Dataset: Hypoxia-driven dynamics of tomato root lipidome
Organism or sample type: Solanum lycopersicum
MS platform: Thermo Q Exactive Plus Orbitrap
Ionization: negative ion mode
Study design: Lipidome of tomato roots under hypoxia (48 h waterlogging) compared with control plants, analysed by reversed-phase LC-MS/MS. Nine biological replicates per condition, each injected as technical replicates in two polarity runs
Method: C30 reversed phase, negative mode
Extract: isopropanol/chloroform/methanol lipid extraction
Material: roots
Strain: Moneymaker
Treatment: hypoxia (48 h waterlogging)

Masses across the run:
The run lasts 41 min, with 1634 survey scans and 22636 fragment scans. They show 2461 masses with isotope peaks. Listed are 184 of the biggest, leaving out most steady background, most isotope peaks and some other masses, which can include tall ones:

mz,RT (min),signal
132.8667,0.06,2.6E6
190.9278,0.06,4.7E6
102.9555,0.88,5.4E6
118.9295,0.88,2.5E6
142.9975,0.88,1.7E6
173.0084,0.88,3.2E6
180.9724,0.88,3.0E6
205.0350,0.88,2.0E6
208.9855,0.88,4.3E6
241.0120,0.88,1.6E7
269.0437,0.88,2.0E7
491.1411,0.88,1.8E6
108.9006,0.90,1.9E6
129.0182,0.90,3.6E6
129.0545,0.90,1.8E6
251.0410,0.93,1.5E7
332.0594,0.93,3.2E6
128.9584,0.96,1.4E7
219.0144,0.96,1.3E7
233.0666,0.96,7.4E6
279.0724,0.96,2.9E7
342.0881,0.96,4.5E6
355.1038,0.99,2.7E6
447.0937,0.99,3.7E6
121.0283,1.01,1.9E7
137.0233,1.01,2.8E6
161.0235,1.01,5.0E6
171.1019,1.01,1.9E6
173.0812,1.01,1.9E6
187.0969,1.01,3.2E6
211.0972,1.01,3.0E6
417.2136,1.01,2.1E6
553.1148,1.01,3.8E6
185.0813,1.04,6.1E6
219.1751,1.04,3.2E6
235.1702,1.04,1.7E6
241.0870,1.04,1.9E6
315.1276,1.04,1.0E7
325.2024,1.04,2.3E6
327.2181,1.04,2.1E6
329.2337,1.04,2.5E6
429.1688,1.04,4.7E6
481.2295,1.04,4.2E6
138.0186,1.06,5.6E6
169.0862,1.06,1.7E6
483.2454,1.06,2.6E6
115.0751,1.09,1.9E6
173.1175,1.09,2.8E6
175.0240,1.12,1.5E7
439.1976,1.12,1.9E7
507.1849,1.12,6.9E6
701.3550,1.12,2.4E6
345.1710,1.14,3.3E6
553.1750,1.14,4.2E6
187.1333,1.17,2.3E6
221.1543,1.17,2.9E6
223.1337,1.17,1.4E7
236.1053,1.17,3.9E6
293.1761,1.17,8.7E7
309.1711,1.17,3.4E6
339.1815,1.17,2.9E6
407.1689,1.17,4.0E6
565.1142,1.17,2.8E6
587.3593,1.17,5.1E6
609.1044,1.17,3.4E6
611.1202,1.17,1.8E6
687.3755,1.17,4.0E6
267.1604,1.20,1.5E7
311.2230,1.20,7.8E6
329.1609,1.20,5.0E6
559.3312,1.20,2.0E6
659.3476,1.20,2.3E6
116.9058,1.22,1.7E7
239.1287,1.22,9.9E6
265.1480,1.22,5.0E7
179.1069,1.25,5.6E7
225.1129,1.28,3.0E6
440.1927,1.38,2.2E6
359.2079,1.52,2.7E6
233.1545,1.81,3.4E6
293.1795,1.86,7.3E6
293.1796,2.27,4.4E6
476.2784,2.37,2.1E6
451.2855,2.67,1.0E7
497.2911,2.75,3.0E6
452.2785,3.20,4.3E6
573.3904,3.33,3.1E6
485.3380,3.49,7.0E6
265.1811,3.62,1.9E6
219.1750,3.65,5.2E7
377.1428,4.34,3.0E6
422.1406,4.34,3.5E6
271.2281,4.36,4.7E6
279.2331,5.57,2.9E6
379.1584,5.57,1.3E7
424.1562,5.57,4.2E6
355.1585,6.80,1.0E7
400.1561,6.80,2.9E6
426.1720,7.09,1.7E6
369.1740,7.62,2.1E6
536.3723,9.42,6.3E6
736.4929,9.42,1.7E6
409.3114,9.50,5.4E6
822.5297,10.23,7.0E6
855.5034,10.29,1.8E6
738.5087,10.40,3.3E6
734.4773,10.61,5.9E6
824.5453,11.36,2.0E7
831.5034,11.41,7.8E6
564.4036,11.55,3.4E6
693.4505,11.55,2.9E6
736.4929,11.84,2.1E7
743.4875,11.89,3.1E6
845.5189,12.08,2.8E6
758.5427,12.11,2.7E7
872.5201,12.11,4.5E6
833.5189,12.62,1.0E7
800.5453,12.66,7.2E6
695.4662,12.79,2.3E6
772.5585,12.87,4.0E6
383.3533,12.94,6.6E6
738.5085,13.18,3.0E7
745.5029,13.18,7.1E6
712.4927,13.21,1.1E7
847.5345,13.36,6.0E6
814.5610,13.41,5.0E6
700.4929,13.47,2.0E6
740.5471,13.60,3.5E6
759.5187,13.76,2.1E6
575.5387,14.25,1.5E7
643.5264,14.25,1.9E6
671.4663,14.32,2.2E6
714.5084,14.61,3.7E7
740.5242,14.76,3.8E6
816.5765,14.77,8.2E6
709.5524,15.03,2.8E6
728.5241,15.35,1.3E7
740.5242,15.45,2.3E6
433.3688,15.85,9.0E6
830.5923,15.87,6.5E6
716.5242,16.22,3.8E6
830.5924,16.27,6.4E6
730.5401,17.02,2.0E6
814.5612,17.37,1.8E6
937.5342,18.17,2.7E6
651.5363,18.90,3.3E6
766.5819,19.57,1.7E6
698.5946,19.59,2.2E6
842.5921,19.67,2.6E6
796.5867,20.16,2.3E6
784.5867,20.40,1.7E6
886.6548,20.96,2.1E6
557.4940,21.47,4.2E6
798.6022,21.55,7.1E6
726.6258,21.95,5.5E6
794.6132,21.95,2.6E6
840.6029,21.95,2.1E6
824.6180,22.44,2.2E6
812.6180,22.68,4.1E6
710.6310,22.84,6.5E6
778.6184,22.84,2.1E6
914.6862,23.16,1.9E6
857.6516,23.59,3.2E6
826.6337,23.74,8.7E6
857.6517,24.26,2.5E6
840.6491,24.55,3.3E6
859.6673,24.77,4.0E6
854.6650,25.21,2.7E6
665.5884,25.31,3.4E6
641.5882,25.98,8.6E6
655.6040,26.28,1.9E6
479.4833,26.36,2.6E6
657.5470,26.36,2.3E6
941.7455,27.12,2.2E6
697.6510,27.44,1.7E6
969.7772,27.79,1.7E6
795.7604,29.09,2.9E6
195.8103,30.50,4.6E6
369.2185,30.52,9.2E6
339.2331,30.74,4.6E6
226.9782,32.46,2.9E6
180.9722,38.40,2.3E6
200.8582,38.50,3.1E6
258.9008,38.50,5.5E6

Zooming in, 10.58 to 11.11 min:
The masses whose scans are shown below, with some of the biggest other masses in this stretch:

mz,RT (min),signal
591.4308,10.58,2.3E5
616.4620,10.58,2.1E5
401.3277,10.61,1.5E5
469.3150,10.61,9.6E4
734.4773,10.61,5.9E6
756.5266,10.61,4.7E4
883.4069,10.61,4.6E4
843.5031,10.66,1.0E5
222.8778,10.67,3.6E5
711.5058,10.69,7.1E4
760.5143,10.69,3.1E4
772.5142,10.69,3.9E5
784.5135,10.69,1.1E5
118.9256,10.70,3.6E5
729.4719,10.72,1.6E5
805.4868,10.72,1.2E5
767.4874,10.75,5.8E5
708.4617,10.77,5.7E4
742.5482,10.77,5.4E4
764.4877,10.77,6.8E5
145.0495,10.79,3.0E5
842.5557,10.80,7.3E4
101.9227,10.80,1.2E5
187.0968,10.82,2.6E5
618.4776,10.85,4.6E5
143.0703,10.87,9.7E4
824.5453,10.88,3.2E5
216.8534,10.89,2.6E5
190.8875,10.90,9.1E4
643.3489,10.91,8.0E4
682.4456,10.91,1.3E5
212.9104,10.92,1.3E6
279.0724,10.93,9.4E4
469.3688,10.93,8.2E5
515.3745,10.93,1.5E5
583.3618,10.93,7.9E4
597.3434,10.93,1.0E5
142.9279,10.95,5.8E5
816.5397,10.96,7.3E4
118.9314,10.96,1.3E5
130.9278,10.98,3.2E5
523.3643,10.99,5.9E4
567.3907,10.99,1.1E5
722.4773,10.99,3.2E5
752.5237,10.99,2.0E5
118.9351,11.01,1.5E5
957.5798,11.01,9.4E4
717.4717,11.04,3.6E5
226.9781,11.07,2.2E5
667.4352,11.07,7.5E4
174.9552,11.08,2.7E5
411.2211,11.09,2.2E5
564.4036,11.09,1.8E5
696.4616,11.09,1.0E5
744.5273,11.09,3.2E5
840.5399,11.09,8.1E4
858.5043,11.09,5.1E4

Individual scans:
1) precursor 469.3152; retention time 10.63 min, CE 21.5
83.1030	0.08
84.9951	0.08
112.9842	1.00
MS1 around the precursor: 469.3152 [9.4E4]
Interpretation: Ion formula probably C24H46NaO7-. This ion alone may not settle the call.

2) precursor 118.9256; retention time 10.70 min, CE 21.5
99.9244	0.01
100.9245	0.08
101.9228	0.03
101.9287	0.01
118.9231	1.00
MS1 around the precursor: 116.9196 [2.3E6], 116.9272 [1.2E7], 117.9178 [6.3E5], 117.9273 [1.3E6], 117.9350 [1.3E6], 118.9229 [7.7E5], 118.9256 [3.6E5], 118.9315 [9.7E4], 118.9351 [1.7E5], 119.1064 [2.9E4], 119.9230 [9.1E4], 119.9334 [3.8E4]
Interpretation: Reads as inorganic or metal-containing ion. Estimated probability 0.80.

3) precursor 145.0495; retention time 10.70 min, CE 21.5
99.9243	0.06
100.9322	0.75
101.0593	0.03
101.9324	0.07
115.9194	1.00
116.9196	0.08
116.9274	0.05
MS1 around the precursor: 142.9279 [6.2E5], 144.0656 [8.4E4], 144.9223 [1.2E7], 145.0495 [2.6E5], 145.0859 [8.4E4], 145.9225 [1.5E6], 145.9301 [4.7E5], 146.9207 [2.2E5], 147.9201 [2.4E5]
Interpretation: Reads as inorganic or metal-containing ion. Estimated probability 0.80. The spectrum may be mixed.

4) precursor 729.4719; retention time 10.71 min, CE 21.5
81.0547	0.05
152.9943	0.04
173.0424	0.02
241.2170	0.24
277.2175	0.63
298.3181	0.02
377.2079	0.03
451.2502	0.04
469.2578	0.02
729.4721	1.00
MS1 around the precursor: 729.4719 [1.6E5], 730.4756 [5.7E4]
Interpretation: Likely formula C39H71O10P ([M-H]-, ion C39H70O10P-). Estimated probability 1.00. Class: Glycerophospholipids.
Peaks:
- 241.2170 C15H29O2-
- 277.2175 C18H29O2-
- 729.4721 C39H70O10P- precursor

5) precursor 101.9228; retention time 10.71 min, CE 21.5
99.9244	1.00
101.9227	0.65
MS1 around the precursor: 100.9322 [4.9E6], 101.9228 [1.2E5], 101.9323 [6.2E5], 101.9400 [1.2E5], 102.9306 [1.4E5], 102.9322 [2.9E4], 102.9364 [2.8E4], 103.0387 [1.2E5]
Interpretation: Reads as inorganic or metal-containing ion. A better scan would help confirm this. Estimated probability 0.78. The spectrum may be mixed.

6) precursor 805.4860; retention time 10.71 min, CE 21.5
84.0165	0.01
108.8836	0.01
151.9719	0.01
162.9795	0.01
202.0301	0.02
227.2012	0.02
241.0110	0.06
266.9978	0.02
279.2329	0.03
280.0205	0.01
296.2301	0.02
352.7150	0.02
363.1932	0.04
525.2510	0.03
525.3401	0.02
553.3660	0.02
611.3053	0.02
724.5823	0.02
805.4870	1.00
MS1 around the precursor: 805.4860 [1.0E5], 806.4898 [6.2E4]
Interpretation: Fragments are those of a phosphatidylinositol. Mass fits PI 14:0_18:2, C41H75O13P, as [M-H]-.
Peaks:
- 162.9795 C4H4O5P-
- 227.2012 C14H27O2-
- 241.0110 C6H10O8P-
- 279.2329 C18H31O2-
- 363.1932 C17H32O6P-
- 553.3660 C31H54O6P-
- 805.4870 C41H74O13P- precursor

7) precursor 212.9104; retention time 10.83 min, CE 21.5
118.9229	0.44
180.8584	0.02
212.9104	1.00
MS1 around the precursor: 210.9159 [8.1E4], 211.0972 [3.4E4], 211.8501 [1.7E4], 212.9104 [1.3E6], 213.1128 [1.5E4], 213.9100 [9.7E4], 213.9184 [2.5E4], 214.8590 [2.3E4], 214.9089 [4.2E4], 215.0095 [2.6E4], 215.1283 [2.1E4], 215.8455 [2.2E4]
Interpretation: Reads as inorganic or metal-containing ion. Estimated probability 0.80.

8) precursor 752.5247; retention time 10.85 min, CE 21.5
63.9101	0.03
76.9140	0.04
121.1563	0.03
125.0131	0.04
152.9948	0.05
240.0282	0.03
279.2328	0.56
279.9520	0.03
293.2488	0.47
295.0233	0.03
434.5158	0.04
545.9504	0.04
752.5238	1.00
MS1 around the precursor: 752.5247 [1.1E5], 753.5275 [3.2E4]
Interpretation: Ion formula probably C42H75NO8P-.
Peaks:
- 152.9948 C3H6O5P-
- 240.0282 C6H11NO7P-
- 279.2328 C18H31O2-
- 293.2488 C19H33O2-
- 752.5238 C42H75NO8P- precursor

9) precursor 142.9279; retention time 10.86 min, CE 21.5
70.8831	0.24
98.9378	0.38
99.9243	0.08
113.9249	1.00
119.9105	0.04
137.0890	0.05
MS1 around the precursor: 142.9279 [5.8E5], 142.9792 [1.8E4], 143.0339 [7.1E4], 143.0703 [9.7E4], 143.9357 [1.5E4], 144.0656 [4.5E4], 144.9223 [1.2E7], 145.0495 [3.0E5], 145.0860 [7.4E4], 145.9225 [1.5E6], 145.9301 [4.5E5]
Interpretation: Reads as inorganic or metal-containing ion. Estimated probability 0.80.

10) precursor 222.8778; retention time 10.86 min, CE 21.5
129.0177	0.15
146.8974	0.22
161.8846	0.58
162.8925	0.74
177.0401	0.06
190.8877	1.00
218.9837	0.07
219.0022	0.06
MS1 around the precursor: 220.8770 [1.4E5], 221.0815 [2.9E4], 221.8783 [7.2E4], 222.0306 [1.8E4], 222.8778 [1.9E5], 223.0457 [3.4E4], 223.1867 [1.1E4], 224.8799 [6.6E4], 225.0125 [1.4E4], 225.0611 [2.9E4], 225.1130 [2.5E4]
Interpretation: Reads as inorganic or metal-containing ion. Estimated probability 0.80.

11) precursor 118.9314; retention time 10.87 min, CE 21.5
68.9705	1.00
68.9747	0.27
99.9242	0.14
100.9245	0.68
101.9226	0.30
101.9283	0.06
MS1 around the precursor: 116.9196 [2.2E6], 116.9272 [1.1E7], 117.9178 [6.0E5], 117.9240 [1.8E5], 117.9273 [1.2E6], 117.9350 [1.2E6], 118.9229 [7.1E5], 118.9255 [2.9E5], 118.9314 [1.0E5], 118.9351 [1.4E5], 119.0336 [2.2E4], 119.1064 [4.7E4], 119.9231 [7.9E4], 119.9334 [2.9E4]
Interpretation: Reads as inorganic or metal-containing ion. Estimated probability 0.80. The spectrum may be mixed.

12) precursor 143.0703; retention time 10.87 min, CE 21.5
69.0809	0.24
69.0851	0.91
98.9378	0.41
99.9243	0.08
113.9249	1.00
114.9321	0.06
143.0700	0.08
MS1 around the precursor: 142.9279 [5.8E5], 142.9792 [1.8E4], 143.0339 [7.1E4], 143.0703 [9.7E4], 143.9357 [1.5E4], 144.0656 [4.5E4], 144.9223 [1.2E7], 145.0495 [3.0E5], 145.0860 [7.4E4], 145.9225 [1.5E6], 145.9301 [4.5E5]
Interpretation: Reads as inorganic or metal-containing ion. A better scan would help confirm this. Estimated probability 0.78. The spectrum may be mixed.

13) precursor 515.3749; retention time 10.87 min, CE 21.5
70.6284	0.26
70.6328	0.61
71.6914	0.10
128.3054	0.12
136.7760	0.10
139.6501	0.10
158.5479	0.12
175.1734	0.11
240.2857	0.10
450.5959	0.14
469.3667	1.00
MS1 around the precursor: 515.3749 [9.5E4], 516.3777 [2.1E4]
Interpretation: The ion is C32H51O5-. Much of the strong signal is not assigned to this ion.

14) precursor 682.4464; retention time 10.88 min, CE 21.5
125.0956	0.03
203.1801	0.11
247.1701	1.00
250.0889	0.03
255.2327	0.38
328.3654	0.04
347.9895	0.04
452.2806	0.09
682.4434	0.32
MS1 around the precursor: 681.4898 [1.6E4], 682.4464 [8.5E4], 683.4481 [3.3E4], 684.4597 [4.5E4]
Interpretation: Likely formula C37H66NO8P ([M-H]-, ion C37H65NO8P-). Estimated probability 1.00.
Peaks:
- 203.1801 C15H23-
- 247.1701 C16H23O2-
- 255.2327 C16H31O2-
- 682.4434 C37H65NO8P- precursor

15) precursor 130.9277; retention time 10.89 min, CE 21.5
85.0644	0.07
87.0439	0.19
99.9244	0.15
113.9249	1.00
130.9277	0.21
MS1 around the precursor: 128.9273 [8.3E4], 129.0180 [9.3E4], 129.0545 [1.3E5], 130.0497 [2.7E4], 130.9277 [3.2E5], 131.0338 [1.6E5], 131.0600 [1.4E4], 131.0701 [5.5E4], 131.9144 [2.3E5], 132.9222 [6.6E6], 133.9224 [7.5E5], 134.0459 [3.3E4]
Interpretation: Reads as inorganic or metal-containing ion. Estimated probability 0.80.

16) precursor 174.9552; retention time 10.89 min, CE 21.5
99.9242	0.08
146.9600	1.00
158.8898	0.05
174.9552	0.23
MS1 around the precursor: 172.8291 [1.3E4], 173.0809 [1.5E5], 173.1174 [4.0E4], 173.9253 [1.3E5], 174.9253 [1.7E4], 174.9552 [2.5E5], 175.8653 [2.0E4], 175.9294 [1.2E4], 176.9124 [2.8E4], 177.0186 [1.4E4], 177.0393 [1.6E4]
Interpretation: Reads as inorganic or metal-containing ion. A better scan would help confirm this. Estimated probability 0.78.

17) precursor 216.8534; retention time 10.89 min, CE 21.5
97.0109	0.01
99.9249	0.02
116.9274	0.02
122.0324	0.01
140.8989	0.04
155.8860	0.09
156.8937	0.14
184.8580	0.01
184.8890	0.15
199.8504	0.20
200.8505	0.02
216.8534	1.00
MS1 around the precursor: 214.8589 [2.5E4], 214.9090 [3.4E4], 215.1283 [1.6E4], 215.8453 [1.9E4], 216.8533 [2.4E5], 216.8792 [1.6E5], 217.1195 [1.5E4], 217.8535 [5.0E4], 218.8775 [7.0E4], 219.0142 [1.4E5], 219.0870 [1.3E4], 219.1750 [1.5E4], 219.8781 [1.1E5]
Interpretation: Reads as inorganic or metal-containing ion. Estimated probability 0.80.

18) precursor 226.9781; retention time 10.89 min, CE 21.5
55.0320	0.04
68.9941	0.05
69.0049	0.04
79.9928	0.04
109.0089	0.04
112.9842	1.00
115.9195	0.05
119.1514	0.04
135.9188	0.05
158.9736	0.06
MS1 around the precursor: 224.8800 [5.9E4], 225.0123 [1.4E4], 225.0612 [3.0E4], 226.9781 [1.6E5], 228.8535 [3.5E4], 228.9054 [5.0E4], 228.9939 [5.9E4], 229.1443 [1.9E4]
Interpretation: Reads as inorganic or metal-containing ion. Estimated probability 0.80.

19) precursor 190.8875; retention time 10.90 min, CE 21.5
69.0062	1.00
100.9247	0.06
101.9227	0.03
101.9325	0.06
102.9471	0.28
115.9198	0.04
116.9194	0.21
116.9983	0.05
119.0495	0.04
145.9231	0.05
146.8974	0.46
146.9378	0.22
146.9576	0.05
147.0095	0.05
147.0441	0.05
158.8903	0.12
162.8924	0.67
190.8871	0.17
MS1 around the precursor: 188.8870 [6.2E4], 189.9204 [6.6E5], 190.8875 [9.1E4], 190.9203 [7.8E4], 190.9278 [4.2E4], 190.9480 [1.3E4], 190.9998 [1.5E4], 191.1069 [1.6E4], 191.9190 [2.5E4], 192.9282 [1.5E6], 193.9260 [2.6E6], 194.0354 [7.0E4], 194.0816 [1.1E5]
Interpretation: Reads as inorganic or metal-containing ion. A better scan would help confirm this. Estimated probability 0.78. The spectrum may be mixed.

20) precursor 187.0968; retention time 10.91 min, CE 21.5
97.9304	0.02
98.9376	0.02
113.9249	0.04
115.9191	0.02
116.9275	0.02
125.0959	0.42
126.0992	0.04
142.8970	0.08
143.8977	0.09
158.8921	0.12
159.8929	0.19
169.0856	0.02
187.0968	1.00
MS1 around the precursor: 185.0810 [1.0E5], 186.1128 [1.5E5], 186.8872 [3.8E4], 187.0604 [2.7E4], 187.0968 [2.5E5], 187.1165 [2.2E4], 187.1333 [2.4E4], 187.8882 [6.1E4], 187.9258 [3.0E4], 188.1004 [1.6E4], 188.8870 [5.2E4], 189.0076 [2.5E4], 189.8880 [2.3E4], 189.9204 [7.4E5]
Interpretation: Reads as inorganic or metal-containing ion. A better scan would help confirm this. Estimated probability 0.78.

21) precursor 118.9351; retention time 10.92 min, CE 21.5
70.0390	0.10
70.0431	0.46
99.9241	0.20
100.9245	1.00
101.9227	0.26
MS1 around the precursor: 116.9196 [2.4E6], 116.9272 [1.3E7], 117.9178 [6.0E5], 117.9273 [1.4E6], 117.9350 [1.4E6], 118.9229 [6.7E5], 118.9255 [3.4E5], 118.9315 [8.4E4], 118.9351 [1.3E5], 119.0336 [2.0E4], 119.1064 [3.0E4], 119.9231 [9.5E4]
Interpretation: Reads as inorganic or metal-containing ion. A better scan would help confirm this. Estimated probability 0.78. The spectrum may be mixed.

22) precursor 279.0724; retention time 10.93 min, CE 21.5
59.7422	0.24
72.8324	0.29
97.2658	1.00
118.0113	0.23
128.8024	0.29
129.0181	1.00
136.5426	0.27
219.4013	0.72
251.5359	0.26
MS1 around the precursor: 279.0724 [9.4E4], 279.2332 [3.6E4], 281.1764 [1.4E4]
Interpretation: Ion formula probably C10H15O9-. A better scan would help confirm this.

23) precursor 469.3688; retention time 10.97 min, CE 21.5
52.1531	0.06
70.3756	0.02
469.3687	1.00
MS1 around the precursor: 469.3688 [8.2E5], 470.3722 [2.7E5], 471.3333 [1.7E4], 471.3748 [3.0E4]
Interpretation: Elutes with scan 13, and together they fit one molecule, C31H50O3, as [M+HCOO]- there and [M-H]- here. That would make the ion C31H49O3-.

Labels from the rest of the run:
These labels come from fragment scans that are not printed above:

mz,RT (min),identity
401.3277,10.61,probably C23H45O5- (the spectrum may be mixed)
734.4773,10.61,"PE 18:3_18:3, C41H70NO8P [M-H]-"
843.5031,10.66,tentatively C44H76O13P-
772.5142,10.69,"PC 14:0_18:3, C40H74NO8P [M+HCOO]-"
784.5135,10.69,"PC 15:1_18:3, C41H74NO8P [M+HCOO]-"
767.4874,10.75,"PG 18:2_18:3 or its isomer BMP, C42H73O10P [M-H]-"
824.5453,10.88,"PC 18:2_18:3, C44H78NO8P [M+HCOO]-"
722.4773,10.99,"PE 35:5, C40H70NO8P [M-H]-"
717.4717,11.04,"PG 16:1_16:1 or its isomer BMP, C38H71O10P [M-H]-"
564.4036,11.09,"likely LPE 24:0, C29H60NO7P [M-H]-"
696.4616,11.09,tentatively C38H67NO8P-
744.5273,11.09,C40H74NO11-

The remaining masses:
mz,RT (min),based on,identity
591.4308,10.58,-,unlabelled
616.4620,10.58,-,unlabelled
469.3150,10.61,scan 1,tentatively C24H46NaO7-
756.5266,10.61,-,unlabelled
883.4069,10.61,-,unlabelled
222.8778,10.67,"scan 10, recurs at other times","probably an inorganic or metal-containing ion (perhaps background, or a peak's tail)"
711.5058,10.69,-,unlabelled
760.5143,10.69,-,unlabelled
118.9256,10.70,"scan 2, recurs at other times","probably an inorganic or metal-containing ion (perhaps background, or a peak's tail)"
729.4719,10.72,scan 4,probably C39H71O10P [M-H]-
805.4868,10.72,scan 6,"PI 14:0_18:2, C41H75O13P [M-H]-"
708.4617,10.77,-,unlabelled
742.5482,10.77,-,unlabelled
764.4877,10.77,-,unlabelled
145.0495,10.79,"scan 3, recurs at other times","probably an inorganic or metal-containing ion (perhaps background, or a peak's tail)"
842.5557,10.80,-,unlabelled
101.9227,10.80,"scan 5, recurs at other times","probably an inorganic or metal-containing ion (perhaps background, or a peak's tail)"
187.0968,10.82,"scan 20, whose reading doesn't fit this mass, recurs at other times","unlabelled (perhaps background, or a peak's tail)"
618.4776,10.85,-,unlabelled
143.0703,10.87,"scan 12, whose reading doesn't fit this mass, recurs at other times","unlabelled (perhaps background, or a peak's tail)"
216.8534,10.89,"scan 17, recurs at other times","probably an inorganic or metal-containing ion (perhaps background, or a peak's tail)"
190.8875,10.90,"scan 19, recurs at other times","probably an inorganic or metal-containing ion (perhaps background, or a peak's tail)"
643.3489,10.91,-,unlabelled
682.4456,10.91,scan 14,probably C37H66NO8P [M-H]-
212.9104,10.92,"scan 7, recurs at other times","probably an inorganic or metal-containing ion (perhaps background, or a peak's tail)"
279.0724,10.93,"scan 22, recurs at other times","tentatively C10H15O9- (perhaps background, or a peak's tail)"
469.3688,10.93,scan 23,"tentatively C31H49O3-, which with 515.3745 and 583.3618 fits [M-H]- of C31H50O3"
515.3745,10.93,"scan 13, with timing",probably [M+HCOO]- of the molecule that gives 469.3688 (tentatively C31H50O3)
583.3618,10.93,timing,probably [M+CF3COO]- of the molecule that gives 469.3688 (tentatively C31H50O3)
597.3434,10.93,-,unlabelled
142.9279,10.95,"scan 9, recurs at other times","probably an inorganic or metal-containing ion (perhaps background, or a peak's tail)"
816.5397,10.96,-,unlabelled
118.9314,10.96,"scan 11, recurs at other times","probably an inorganic or metal-containing ion (perhaps background, or a peak's tail)"
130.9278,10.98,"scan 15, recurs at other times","probably an inorganic or metal-containing ion (perhaps background, or a peak's tail)"
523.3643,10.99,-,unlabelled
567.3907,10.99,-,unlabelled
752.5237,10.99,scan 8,tentatively C42H75NO8P-
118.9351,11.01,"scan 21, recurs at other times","probably an inorganic or metal-containing ion (perhaps background, or a peak's tail)"
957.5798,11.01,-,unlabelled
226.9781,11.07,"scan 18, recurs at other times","probably an inorganic or metal-containing ion (perhaps background, or a peak's tail)"
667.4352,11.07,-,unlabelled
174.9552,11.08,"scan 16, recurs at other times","probably an inorganic or metal-containing ion (perhaps background, or a peak's tail)"
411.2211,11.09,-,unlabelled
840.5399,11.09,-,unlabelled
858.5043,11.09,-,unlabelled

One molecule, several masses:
- At 10.93 min, 3 masses probably come from one molecule, C31H50O3: 469.3688 [M-H]-, 515.3745 [M+HCOO]- and 583.3618 [M+CF3COO]-.